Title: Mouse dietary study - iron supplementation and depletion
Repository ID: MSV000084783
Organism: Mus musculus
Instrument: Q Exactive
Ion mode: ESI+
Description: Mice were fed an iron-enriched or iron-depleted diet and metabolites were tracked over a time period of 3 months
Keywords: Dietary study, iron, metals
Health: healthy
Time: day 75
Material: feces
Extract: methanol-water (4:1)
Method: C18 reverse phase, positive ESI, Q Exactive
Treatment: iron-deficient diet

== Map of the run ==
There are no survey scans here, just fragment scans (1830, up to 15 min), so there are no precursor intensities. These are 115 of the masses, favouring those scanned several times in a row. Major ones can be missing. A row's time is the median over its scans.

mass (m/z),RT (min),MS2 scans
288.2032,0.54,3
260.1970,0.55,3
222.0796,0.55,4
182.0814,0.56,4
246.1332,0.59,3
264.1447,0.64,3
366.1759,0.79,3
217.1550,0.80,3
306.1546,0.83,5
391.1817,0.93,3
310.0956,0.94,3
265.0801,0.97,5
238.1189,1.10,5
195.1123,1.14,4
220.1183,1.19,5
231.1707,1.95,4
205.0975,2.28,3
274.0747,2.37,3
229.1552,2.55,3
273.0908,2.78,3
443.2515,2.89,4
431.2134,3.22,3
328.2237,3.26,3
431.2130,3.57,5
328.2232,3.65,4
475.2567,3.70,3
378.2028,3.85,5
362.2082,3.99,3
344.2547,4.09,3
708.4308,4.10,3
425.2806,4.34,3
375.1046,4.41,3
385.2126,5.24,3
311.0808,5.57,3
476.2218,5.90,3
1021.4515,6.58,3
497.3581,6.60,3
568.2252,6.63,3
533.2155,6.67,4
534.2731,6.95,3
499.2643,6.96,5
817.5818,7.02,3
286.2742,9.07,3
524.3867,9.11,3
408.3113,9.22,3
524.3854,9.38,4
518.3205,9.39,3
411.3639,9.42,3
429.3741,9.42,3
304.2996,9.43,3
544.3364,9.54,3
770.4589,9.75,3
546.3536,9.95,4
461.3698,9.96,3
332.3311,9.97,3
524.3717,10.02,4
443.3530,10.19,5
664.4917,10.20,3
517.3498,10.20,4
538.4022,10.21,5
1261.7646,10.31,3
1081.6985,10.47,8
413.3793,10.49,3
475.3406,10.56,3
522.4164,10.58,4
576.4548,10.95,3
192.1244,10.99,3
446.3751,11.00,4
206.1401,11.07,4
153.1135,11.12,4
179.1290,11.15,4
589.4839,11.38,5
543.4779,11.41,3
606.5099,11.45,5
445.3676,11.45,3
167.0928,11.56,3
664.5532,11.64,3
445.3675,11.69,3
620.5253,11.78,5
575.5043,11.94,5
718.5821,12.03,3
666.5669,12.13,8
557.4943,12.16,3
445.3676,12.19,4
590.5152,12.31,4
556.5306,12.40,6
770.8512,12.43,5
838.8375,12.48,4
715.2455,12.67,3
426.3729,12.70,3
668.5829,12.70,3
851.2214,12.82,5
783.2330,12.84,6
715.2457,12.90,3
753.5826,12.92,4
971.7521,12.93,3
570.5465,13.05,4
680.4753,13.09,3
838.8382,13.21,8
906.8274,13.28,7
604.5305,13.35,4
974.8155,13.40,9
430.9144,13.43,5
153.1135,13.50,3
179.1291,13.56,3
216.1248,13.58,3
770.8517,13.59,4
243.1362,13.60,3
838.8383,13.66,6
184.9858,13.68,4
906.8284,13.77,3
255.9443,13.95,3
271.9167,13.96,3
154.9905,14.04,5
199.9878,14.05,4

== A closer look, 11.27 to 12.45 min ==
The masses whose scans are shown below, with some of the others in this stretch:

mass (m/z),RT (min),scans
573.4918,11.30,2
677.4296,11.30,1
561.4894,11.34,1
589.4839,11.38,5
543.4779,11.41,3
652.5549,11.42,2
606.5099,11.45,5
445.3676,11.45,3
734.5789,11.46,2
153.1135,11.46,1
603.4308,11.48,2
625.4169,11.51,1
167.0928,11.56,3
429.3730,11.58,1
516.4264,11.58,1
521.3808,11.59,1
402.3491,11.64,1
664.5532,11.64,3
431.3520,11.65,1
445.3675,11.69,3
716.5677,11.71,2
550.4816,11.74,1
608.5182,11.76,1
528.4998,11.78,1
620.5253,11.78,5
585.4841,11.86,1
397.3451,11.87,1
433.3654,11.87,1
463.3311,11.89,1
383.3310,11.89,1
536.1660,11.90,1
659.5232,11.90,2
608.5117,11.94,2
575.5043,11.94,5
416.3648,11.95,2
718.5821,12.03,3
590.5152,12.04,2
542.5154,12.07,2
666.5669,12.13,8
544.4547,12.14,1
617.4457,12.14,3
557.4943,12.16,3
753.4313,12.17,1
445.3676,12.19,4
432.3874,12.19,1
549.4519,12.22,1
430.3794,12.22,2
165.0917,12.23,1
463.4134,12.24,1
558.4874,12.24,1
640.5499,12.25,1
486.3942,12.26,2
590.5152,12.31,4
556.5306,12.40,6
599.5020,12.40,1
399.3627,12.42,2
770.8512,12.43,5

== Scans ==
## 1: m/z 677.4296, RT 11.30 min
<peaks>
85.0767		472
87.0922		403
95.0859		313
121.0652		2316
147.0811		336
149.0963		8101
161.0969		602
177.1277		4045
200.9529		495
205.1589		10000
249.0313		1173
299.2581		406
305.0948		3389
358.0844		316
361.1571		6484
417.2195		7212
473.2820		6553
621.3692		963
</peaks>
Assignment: Ion C42H62O5P+, likely [M+H]+ of C42H61O5P; structure open. Confidence 0.81.
Annotated peaks:
621.3692 C38H54O5P+ (C4H8 lost)
473.2820 C28H42O4P+
417.2195 C24H34O4P+
361.1571 C20H26O4P+
305.0948 C16H18O4P+
249.0313 C12H10O4P+
205.1589 C14H21O+
177.1277 C12H17O+
161.0969 C11H13O+
149.0963 C10H13O+
121.0652 C8H9O+
Candidates for C42H61O5P [M+H]+, with the chance of each:
Cc1cc(CCCOP2(=O)Oc3c(cc(C(C)(C)C)cc3C(C)(C)C)-c3cc(C(C)(C)C)cc(C(C)(C)C)c3O2)cc(C(C)(C)C)c1O 18%
none of these 82%

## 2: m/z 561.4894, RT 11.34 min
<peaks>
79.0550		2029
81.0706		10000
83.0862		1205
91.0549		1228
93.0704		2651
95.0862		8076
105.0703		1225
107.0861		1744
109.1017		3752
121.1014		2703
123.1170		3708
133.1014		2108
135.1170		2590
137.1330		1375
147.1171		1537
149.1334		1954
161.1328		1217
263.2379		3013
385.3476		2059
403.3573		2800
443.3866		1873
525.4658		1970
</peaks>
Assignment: Composition C36H65O4+; not identified further. Confidence 1.00. Class: Fatty Acyls.
Annotated peaks:
525.4658 C36H61O2+ (2 H2O lost)
403.3573 C27H47O2+
385.3476 C27H45O+
263.2379 C18H31O+
161.1328 C12H17+
149.1334 C11H17+
147.1171 C11H15+
137.1330 C10H17+
135.1170 C10H15+
133.1014 C10H13+
123.1170 C9H15+
121.1014 C9H13+
109.1017 C8H13+
107.0861 C8H11+
105.0703 C8H9+
95.0862 C7H11+
93.0704 C7H9+
91.0549 C7H7+
83.0862 C6H11+
81.0706 C6H9+
79.0550 C6H7+

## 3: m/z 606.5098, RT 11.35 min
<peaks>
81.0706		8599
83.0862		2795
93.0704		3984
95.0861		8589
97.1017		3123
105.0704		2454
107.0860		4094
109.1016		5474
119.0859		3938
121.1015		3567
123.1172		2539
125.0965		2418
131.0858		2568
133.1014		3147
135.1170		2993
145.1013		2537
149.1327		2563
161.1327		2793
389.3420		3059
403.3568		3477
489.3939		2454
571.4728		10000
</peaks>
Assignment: Ion C37H68NO5+, likely [M+NH4]+ of C37H64O5; structure open. Confidence 0.71.
Annotated peaks:
571.4728 C37H63O4+ (H2O + NH3 lost)
489.3939 C31H53O4+
403.3568 C27H47O2+
389.3420 C26H45O2+
161.1327 C12H17+
149.1327 C11H17+
145.1013 C11H13+
135.1170 C10H15+
133.1014 C10H13+
131.0858 C10H11+
125.0965 C8H13O+
123.1172 C9H15+
121.1015 C9H13+
119.0859 C9H11+
109.1016 C8H13+
107.0860 C8H11+
105.0704 C8H9+
97.1017 C7H13+
95.0861 C7H11+
93.0704 C7H9+
83.0862 C6H11+
81.0706 C6H9+

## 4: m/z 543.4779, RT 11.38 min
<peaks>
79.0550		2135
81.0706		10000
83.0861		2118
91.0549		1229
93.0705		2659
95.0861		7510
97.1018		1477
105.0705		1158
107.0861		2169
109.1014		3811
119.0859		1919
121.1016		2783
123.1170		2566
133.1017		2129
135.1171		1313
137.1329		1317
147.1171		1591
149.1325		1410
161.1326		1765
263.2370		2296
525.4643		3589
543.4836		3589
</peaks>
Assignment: Composition C36H63O3+; not identified further. Confidence 0.97.
Annotated peaks:
543.4836 precursor
263.2370 C18H31O+
161.1326 C12H17+
149.1325 C11H17+
147.1171 C11H15+
137.1329 C10H17+
135.1171 C10H15+
133.1017 C10H13+
123.1170 C9H15+
121.1016 C9H13+
119.0859 C9H11+
109.1014 C8H13+
107.0861 C8H11+
105.0705 C8H9+
97.1018 C7H13+
95.0861 C7H11+
93.0705 C7H9+
91.0549 C7H7+
83.0861 C6H11+
81.0706 C6H9+
79.0550 C6H7+

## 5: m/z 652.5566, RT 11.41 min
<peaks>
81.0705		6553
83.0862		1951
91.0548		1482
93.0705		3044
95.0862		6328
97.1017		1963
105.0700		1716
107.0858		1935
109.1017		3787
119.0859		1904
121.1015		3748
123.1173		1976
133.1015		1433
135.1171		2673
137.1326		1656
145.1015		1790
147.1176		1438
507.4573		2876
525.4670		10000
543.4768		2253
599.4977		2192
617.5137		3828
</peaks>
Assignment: Fragments with one fitting formula: 147.1176 C11H15+, 145.1015 C11H13+, 137.1326 C10H17+, 135.1171 C10H15+, 133.1015 C10H13+, 123.1173 C9H15+, 121.1015 C9H13+, 119.0859 C9H11+, 109.1017 C8H13+, 107.0858 C8H11+, 105.0700 C8H9+, 97.1017 C7H13+, 95.0862 C7H11+, 93.0705 C7H9+, 91.0548 C7H7+, 83.0862 C6H11+, 81.0705 C6H9+.

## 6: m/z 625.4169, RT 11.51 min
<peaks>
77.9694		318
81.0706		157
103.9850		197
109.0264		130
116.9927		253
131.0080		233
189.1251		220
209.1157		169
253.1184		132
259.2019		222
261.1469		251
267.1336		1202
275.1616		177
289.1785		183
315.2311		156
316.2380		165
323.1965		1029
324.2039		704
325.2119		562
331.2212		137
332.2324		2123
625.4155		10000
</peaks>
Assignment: Fragments with one fitting formula: 81.0706 C6H9+.

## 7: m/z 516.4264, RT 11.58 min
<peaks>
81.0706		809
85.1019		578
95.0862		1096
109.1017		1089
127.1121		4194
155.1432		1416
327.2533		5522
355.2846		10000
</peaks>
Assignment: Ion C29H58NO6+, likely [M+NH4]+ of C29H54O6; structure open. Confidence 0.97. Class: Glycerolipids.
Annotated peaks:
355.2846 C21H39O4+
327.2533 C19H35O4+
155.1432 C10H19O+
127.1121 C8H15O+
109.1017 C8H13+
95.0862 C7H11+
85.1019 C6H13+
81.0706 C6H9+

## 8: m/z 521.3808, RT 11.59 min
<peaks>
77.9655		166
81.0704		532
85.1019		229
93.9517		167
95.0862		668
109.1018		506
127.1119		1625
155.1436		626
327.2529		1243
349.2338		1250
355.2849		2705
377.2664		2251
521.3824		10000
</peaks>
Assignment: Elutes with scan 7, and the two masses fit one molecule, C29H54O6, as [M+NH4]+ there and [M+Na]+ here. The ion is then C29H54NaO6+.
Annotated peaks:
521.3824 precursor
377.2664 C21H38NaO4+
355.2849 C21H39O4+
327.2529 C19H35O4+
155.1436 C10H19O+
127.1119 C8H15O+
109.1018 C8H13+
95.0862 C7H11+
85.1019 C6H13+
81.0704 C6H9+

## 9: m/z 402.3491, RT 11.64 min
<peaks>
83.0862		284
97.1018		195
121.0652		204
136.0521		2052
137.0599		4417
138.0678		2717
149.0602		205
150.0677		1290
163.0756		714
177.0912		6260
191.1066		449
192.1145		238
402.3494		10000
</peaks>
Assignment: Formula candidates: C23H49NO2P+, score 0.14.

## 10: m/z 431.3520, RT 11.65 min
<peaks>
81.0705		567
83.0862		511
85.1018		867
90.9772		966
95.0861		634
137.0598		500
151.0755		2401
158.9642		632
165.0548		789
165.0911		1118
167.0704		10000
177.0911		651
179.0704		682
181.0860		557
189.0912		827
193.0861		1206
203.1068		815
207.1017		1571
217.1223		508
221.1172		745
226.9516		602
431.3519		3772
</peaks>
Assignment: Composition C28H47O3+; not identified further. Confidence 0.99.
Annotated peaks:
431.3519 precursor
221.1172 C13H17O3+
217.1223 C14H17O2+
207.1017 C12H15O3+
203.1068 C13H15O2+
193.0861 C11H13O3+
189.0912 C12H13O2+
181.0860 C10H13O3+
179.0704 C10H11O3+
177.0911 C11H13O2+
167.0704 C9H11O3+
165.0911 C10H13O2+
165.0548 C9H9O3+
151.0755 C9H11O2+
137.0598 C8H9O2+
95.0861 C7H11+
85.1018 C6H13+
83.0862 C6H11+
81.0705 C6H9+

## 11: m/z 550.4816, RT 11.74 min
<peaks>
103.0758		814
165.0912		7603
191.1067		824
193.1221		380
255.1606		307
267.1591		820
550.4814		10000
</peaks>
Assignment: Probably Cer 32:0;O3, C32H65NO4, as [M+Na]+. This ion alone may not settle the call. Confidence 0.88.
Annotated peaks:
550.4814 precursor
193.1221 C12H17O2+
165.0912 C10H13O2+
103.0758 C5H11O2+

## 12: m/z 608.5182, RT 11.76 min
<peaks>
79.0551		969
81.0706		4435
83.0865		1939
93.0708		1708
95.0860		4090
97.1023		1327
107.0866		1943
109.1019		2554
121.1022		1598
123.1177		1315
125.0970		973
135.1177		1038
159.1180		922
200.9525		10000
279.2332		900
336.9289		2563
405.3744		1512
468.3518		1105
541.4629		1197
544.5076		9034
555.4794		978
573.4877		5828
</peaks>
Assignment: Fragments with one fitting formula: 135.1177 C10H15+, 125.0970 C8H13O+, 123.1177 C9H15+, 109.1019 C8H13+, 95.0860 C7H11+, 81.0706 C6H9+.

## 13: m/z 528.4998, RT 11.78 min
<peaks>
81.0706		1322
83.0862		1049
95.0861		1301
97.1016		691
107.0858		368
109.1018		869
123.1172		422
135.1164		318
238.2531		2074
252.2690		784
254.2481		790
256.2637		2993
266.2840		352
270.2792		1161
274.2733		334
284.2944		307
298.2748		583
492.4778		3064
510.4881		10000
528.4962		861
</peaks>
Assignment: Comes out with scan 11, and the two masses fit one molecule, C32H65NO4, as [M+Na]+ there and [M+H]+ here. The ion is then C32H66NO4+.
Annotated peaks:
528.4962 precursor
510.4881 C32H64NO3+ (H2O lost)
492.4778 C32H62NO2+ (2 H2O lost)
298.2748 C18H36NO2+
270.2792 C17H36NO+
256.2637 C16H34NO+
254.2481 C16H32NO+
252.2690 C17H34N+
238.2531 C16H32N+
123.1172 C9H15+
109.1018 C8H13+
97.1016 C7H13+
95.0861 C7H11+
83.0862 C6H11+
81.0706 C6H9+

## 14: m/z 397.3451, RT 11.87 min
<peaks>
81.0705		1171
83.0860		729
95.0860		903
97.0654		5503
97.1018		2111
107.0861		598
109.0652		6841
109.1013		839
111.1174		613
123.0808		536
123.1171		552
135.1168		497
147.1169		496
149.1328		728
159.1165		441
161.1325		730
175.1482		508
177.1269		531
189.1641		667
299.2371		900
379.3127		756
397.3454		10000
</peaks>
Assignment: Ion C28H45O+, likely [M+H]+ of C28H44O; structure open. Confidence 0.94. Class: Steroids and steroid derivatives.
Annotated peaks:
397.3454 precursor
299.2371 C21H31O+ (C7H14 lost)
189.1641 C14H21+
177.1269 C12H17O+
175.1482 C13H19+
161.1325 C12H17+
159.1165 C12H15+
149.1328 C11H17+
147.1169 C11H15+
135.1168 C10H15+
123.1171 C9H15+
123.0808 C8H11O+
111.1174 C8H15+
109.1013 C8H13+
109.0652 C7H9O+
107.0861 C8H11+
97.1018 C7H13+
97.0654 C6H9O+
95.0860 C7H11+
83.0860 C6H11+
81.0705 C6H9+

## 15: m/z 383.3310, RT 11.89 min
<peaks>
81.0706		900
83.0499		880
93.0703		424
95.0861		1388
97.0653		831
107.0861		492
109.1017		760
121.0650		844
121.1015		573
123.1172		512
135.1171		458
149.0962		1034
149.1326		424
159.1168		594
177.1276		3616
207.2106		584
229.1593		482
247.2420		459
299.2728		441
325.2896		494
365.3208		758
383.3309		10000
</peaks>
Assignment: Composition C27H43O+; not identified further. Confidence 1.00. Class: Steroids and steroid derivatives.
Annotated peaks:
383.3309 precursor
365.3208 C27H41+ (H2O lost)
325.2896 C24H37+ (C3H6O lost)
299.2728 C22H35+ (C5H8O lost)
247.2420 C18H31+
229.1593 C16H21O+
207.2106 C15H27+
177.1276 C12H17O+
159.1168 C12H15+
149.1326 C11H17+
149.0962 C10H13O+
135.1171 C10H15+
123.1172 C9H15+
121.1015 C9H13+
121.0650 C8H9O+
109.1017 C8H13+
107.0861 C8H11+
97.0653 C6H9O+
95.0861 C7H11+
93.0703 C7H9+
83.0499 C5H7O+
81.0706 C6H9+

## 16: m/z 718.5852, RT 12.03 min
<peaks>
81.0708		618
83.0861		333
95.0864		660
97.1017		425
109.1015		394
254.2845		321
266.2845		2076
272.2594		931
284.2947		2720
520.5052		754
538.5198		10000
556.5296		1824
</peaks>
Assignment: Ion C40H80NO9+, likely [M+H]+ of C40H79NO9; structure open. Confidence 0.98. Class: Sphingolipids.
Annotated peaks:
556.5296 C34H70NO4+
538.5198 C34H68NO3+
284.2947 C18H38NO+
272.2594 C16H34NO2+
266.2845 C18H36N+
97.1017 C7H13+
95.0864 C7H11+
81.0708 C6H9+

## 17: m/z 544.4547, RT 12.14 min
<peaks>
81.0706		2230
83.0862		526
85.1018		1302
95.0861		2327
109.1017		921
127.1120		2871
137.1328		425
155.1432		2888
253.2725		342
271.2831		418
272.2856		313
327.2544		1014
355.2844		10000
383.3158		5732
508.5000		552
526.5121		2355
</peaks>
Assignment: Ion C31H62NO6+, likely [M+NH4]+ of C31H58O6; structure open. Confidence 0.94. Class: Glycerolipids.
Annotated peaks:
383.3158 C23H43O4+
355.2844 C21H39O4+
327.2544 C19H35O4+
155.1432 C10H19O+
137.1328 C10H17+
127.1120 C8H15O+
109.1017 C8H13+
95.0861 C7H11+
85.1018 C6H13+
83.0862 C6H11+
81.0706 C6H9+

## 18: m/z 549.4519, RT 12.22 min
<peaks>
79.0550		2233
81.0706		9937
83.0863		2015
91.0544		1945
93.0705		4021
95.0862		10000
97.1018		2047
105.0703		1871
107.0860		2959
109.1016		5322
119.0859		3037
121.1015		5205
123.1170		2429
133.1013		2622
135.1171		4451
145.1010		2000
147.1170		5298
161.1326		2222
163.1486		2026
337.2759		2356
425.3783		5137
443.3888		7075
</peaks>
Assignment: Best ion formula, uncertain: C34H61O5+. Confidence 0.83.
Annotated peaks:
443.3888 C30H51O2+
337.2759 C21H37O3+
163.1486 C12H19+
161.1326 C12H17+
147.1170 C11H15+
145.1010 C11H13+
135.1171 C10H15+
133.1013 C10H13+
123.1170 C9H15+
121.1015 C9H13+
119.0859 C9H11+
109.1016 C8H13+
107.0860 C8H11+
105.0703 C8H9+
97.1018 C7H13+
95.0862 C7H11+
93.0705 C7H9+
91.0544 C7H7+
83.0863 C6H11+
81.0706 C6H9+
79.0550 C6H7+

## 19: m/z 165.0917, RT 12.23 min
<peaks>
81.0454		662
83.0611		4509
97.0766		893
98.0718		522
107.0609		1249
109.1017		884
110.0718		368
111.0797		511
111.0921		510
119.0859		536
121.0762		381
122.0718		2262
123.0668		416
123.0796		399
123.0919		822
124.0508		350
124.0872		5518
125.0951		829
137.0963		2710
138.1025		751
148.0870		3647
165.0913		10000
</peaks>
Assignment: Best ion formula, uncertain: C10H13O2+. May be an in-source fragment.

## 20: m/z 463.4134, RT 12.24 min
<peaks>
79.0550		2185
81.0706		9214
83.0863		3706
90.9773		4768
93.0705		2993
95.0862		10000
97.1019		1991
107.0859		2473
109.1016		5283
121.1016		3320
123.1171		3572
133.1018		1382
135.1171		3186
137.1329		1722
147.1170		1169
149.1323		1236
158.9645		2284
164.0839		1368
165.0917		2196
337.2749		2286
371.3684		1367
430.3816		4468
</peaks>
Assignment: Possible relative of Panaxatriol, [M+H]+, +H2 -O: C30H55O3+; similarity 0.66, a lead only. Formula candidates: C30H55O3+, score 0.45. Fragments with one fitting formula: 165.0917 C10H13O2+, 149.1323 C11H17+, 147.1170 C11H15+, 137.1329 C10H17+, 135.1171 C10H15+, 133.1018 C10H13+, 123.1171 C9H15+, 121.1016 C9H13+, 109.1016 C8H13+, 107.0859 C8H11+, 97.1019 C7H13+, 95.0862 C7H11+, 93.0705 C7H9+, 83.0863 C6H11+, 81.0706 C6H9+, 79.0550 C6H7+.

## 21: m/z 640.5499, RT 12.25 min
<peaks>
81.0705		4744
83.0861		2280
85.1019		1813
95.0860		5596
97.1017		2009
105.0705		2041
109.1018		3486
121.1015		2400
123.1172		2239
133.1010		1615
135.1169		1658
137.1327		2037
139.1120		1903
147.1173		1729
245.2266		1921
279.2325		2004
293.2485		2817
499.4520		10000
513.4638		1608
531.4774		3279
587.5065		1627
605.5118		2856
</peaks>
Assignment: Formula candidates: C38H74NO6+, score 0.37. Mass differences fit H2O + NH3 to 605.5118. Fragments with one fitting formula: 147.1173 C11H15+, 139.1120 C9H15O+, 137.1327 C10H17+, 135.1169 C10H15+, 133.1010 C10H13+, 123.1172 C9H15+, 121.1015 C9H13+, 109.1018 C8H13+, 105.0705 C8H9+, 97.1017 C7H13+, 95.0860 C7H11+, 85.1019 C6H13+, 83.0861 C6H11+, 81.0705 C6H9+.

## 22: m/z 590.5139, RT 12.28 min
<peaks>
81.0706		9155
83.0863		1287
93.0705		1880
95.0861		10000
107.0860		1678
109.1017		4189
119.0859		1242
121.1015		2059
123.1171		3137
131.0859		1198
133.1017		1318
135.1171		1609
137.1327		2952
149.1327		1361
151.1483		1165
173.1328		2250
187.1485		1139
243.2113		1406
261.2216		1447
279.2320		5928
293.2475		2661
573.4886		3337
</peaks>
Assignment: Ion C37H68NO4+, likely [M+NH4]+ of C37H64O4; structure open. Confidence 0.81. Class: Fatty Acyls.
Annotated peaks:
573.4886 C37H65O4+ (NH3 lost)
293.2475 C19H33O2+
279.2320 C18H31O2+
261.2216 C18H29O+
243.2113 C18H27+
187.1485 C14H19+
173.1328 C13H17+
151.1483 C11H19+
149.1327 C11H17+
137.1327 C10H17+
135.1171 C10H15+
133.1017 C10H13+
131.0859 C10H11+
123.1171 C9H15+
121.1015 C9H13+
119.0859 C9H11+
109.1017 C8H13+
107.0860 C8H11+
95.0861 C7H11+
93.0705 C7H9+
83.0863 C6H11+
81.0706 C6H9+
Candidates for C37H64O4 [M+NH4]+, with the chance of each:
octadeca-9,12-dienoyloxymethyl octadeca-9,12-dienoate, CCCCCC=CCC=CCCCCCCCC(=O)OCOC(=O)CCCCCCCC=CCC=CCCCCC 6%
CCCCCC=CCC=CCCCCCCCC(=O)OC(C=CCC=CCCCCCC)CCCCCCC(=O)O 4%
none of these 90%

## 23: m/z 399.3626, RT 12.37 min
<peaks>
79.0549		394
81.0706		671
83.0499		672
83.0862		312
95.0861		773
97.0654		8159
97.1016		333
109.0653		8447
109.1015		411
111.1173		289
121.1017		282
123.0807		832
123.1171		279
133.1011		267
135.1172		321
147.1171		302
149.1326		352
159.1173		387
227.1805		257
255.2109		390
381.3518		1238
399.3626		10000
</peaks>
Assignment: Composition C28H47O+; not identified further. Confidence 1.00. Class: Steroids and steroid derivatives.
Annotated peaks:
399.3626 precursor
381.3518 C28H45+ (H2O lost)
255.2109 C19H27+
159.1173 C12H15+
149.1326 C11H17+
123.0807 C8H11O+
109.1015 C8H13+
109.0653 C7H9O+
97.0654 C6H9O+
95.0861 C7H11+
83.0499 C5H7O+
81.0706 C6H9+
79.0549 C6H7+

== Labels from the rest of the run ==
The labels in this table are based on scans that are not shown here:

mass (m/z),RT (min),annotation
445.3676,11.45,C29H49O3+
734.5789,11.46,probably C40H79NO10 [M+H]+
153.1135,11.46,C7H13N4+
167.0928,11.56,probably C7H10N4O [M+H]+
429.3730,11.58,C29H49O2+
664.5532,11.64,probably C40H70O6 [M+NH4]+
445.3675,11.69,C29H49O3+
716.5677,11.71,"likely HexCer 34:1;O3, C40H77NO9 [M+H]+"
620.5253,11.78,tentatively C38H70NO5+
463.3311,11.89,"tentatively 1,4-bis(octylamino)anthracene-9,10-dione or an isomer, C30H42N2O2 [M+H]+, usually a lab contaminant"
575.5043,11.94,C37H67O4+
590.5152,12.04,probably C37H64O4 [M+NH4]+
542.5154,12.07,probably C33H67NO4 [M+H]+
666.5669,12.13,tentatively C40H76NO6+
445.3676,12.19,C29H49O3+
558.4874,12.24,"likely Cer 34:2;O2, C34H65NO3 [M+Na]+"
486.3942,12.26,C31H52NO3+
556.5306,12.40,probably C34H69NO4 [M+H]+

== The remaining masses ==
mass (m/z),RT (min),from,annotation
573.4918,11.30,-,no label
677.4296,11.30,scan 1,probably C42H61O5P [M+H]+
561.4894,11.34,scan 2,C36H65O4+
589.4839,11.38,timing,probably [M+H]+ of the molecule that gives 606.5099 (C37H64O5)
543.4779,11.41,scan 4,C36H63O3+
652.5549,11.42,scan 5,no label
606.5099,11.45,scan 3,probably C37H64O5 [M+NH4]+
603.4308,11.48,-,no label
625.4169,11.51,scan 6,no label
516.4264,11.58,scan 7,probably C29H54O6 [M+NH4]+
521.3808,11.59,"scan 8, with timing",probably [M+Na]+ of the molecule that gives 516.4264 (C29H54O6)
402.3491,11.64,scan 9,no label
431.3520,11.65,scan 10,C28H47O3+
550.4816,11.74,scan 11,"likely Cer 32:0;O3, C32H65NO4 [M+Na]+"
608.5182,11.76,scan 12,no label
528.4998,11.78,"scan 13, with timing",probably [M+H]+ of the molecule that gives 550.4816 (likely Cer 32:0;O3)
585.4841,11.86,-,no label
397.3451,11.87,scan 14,probably C28H44O [M+H]+
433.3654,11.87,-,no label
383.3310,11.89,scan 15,C27H43O+
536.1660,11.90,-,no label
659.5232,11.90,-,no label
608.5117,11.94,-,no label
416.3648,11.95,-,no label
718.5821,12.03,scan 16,probably C40H79NO9 [M+H]+
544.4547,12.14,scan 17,probably C31H58O6 [M+NH4]+
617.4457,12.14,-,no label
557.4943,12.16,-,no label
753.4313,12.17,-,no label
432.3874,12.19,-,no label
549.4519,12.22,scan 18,tentatively C34H61O5+
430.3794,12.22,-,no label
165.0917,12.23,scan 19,tentatively C10H13O2+
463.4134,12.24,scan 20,no label
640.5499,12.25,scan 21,no label
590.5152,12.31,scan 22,probably C37H64O4 [M+NH4]+
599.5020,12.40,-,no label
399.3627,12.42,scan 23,C28H47O+
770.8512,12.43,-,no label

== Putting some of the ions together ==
- At 11.45 min, 2 masses probably come from one molecule, C37H64O5: 606.5099 [M+NH4]+ and 589.4839 [M+H]+.
- At 11.58 min, 2 masses probably come from one molecule, C29H54O6: 516.4264 [M+NH4]+ and 521.3808 [M+Na]+.
- At 11.74 min, 2 masses probably come from one molecule, likely Cer 32:0;O3 (C32H65NO4): 550.4816 [M+Na]+ and 528.4998 [M+H]+.